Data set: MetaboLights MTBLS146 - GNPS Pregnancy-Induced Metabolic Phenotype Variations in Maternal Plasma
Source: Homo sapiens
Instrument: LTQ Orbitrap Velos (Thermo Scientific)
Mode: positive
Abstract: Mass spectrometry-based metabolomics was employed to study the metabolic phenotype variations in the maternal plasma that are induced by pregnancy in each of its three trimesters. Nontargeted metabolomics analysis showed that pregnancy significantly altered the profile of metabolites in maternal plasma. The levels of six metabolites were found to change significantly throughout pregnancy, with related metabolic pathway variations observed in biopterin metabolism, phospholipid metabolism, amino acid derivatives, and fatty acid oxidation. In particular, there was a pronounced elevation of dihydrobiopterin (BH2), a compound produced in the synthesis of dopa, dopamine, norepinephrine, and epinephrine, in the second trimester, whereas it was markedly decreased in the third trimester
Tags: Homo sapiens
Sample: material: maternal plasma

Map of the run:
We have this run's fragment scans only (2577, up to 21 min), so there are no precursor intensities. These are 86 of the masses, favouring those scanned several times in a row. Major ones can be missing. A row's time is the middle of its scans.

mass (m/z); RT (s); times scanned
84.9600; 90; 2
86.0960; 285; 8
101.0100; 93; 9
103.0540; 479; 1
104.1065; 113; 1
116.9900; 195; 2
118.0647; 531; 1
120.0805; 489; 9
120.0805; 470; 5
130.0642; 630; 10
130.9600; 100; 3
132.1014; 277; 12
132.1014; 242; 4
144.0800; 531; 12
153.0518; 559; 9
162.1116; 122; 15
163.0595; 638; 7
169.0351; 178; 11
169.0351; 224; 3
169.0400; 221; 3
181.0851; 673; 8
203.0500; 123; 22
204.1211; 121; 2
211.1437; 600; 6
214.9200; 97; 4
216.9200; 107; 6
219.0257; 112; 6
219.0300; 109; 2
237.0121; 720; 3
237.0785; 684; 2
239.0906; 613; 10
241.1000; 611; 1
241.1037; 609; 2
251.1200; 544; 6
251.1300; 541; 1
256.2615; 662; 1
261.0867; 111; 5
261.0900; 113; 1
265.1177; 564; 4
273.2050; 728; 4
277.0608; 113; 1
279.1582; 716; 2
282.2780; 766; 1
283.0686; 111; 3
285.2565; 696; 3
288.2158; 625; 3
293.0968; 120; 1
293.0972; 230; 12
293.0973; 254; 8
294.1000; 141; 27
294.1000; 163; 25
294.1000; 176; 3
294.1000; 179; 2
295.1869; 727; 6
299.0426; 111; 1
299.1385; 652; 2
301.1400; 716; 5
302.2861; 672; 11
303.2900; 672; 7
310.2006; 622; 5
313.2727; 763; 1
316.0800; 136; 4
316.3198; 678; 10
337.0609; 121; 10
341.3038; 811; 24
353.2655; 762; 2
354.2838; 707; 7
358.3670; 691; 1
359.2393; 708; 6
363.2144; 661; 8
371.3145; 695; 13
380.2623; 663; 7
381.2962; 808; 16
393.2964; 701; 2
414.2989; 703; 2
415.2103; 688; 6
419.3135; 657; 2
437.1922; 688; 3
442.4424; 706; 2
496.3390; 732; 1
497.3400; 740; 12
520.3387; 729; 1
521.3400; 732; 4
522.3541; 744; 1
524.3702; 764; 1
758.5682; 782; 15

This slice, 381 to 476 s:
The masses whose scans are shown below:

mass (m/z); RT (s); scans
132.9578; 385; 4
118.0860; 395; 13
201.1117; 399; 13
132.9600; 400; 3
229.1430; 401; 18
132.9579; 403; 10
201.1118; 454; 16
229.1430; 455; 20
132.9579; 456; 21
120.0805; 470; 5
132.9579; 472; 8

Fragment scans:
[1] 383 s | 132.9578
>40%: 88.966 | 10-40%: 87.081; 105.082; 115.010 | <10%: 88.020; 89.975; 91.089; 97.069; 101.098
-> Reads as inorganic or metal-containing ion. This scan alone may not settle the call. Estimated probability 0.69.

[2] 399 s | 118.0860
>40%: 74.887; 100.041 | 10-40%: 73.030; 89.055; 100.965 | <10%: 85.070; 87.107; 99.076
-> Ion formula probably C5H12NO2+. This scan alone may not settle the call. Much of the strong signal is not assigned to this ion.

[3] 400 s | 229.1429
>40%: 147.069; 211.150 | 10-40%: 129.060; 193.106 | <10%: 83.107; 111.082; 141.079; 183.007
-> Composition C12H21O4+; not identified further. This scan alone may not settle the call. Much of the strong signal is not assigned to this ion.

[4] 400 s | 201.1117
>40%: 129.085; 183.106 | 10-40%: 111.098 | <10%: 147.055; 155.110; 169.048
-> Ion formula probably C10H17O4+. Much of the strong signal is not assigned to this ion.

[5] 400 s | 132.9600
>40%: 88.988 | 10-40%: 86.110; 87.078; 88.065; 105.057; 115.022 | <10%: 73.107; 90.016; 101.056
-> Reads as inorganic or metal-containing ion. This scan alone may not settle the call. Estimated probability 0.78.

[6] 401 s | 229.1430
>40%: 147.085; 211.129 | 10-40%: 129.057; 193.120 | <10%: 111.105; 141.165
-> Ion formula probably C12H21O4+. This scan alone may not settle the call.

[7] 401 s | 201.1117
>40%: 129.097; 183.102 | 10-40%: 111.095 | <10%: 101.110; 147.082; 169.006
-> Ion formula probably C10H17O4+. This scan alone may not settle the call. Much of the strong signal is not assigned to this ion.

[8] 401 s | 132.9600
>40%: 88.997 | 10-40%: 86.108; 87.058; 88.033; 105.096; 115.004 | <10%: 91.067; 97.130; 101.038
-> Reads as inorganic or metal-containing ion. This scan alone may not settle the call. Estimated probability 0.78.

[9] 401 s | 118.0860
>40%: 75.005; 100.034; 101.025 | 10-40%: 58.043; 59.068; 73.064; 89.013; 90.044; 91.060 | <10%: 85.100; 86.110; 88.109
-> Composition C5H12NO2+; not identified further. This scan alone may not settle the call. Much of the strong signal is not assigned to this ion.

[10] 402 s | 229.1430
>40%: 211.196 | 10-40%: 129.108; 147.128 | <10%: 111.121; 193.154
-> Ion formula probably C12H21O4+. This scan alone may not settle the call. Much of the strong signal is not assigned to this ion.

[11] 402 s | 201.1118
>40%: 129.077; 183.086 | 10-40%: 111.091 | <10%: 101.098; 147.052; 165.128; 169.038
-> Ion formula probably C10H17O4+. This scan alone may not settle the call. Much of the strong signal is not assigned to this ion.

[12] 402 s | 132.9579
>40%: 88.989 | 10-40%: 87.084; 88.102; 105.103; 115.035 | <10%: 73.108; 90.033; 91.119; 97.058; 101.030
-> Reads as inorganic or metal-containing ion. This scan alone may not settle the call. Estimated probability 0.73.

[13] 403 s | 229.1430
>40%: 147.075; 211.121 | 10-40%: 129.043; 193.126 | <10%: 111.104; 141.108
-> Ion formula probably C12H21O4+. This scan alone may not settle the call. Much of the strong signal is not assigned to this ion.

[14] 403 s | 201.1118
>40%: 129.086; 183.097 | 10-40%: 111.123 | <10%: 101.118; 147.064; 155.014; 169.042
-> Ion formula probably C10H17O4+. This scan alone may not settle the call. Much of the strong signal is not assigned to this ion.

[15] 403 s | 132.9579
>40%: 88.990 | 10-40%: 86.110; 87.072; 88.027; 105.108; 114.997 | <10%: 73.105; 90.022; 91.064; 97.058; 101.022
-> Reads as inorganic or metal-containing ion. This scan alone may not settle the call. Estimated probability 0.76.

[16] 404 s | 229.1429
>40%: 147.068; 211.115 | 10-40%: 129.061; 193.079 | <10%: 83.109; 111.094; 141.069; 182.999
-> Ion formula probably C12H21O4+. This scan alone may not settle the call. Much of the strong signal is not assigned to this ion.

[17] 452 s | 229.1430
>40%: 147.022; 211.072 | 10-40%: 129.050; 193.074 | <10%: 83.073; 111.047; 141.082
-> Composition C12H21O4+; not identified further. This scan alone may not settle the call. Much of the strong signal is not assigned to this ion.

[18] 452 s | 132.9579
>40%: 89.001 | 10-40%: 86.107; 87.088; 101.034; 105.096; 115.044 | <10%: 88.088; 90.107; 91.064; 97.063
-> Reads as inorganic or metal-containing ion. This scan alone may not settle the call. Estimated probability 0.77.

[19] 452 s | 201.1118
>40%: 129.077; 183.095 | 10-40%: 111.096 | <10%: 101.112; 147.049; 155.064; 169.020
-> Ion formula probably C10H17O4+. This scan alone may not settle the call. Much of the strong signal is not assigned to this ion.

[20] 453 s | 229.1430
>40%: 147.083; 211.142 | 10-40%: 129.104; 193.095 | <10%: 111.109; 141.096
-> Ion formula probably C12H21O4+. This scan alone may not settle the call. Much of the strong signal is not assigned to this ion.

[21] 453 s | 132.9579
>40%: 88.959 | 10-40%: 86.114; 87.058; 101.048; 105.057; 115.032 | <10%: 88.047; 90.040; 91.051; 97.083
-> Reads as inorganic or metal-containing ion. This scan alone may not settle the call. Estimated probability 0.72.

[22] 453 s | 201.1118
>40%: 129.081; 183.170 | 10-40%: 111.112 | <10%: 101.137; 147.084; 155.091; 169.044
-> Ion formula probably C10H17O4+. This scan alone may not settle the call. Much of the strong signal is not assigned to this ion.

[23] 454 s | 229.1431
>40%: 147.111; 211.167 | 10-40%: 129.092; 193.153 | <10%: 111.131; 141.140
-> Ion formula probably C12H21O4+. This scan alone may not settle the call. Much of the strong signal is not assigned to this ion.

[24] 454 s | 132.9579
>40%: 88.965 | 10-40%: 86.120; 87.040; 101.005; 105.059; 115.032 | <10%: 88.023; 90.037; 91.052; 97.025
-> Reads as inorganic or metal-containing ion. This scan alone may not settle the call. Estimated probability 0.77.

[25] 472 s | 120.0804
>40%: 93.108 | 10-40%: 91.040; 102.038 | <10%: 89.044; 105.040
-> Ion formula probably C8H10N+. This scan alone may not settle the call. Much of the strong signal is not assigned to this ion.

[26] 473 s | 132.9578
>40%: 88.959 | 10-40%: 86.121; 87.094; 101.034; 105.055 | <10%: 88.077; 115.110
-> Reads as inorganic or metal-containing ion. This scan alone may not settle the call. Estimated probability 0.72.

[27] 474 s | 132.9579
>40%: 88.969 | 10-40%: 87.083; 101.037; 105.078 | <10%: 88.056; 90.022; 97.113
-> Reads as inorganic or metal-containing ion. This scan alone may not settle the call. Estimated probability 0.73.

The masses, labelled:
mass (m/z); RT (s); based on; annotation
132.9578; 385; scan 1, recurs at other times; probably an inorganic or metal-containing ion (perhaps background, or a peak's tail)
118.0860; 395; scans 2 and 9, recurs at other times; tentatively C5H12NO2+ (the spectrum may be mixed) (perhaps background, or a peak's tail)
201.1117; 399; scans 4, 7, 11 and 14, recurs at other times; tentatively C10H17O4+ (the spectrum may be mixed) (perhaps background, or a peak's tail)
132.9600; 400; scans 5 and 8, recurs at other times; probably an inorganic or metal-containing ion (perhaps background, or a peak's tail)
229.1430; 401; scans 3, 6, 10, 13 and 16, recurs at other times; probably C12H21O4+ (the spectrum may be mixed) (perhaps background, or a peak's tail)
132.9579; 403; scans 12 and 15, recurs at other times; probably an inorganic or metal-containing ion (perhaps background, or a peak's tail)
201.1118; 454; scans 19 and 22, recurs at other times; tentatively C10H17O4+ (the spectrum may be mixed) (perhaps background, or a peak's tail)
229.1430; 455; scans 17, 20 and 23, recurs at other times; probably C12H21O4+ (the spectrum may be mixed) (perhaps background, or a peak's tail)
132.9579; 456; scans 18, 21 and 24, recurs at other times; probably an inorganic or metal-containing ion (perhaps background, or a peak's tail)
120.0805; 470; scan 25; tentatively C8H10N+ (the spectrum may be mixed)
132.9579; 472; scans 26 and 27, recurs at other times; probably an inorganic or metal-containing ion (perhaps background, or a peak's tail)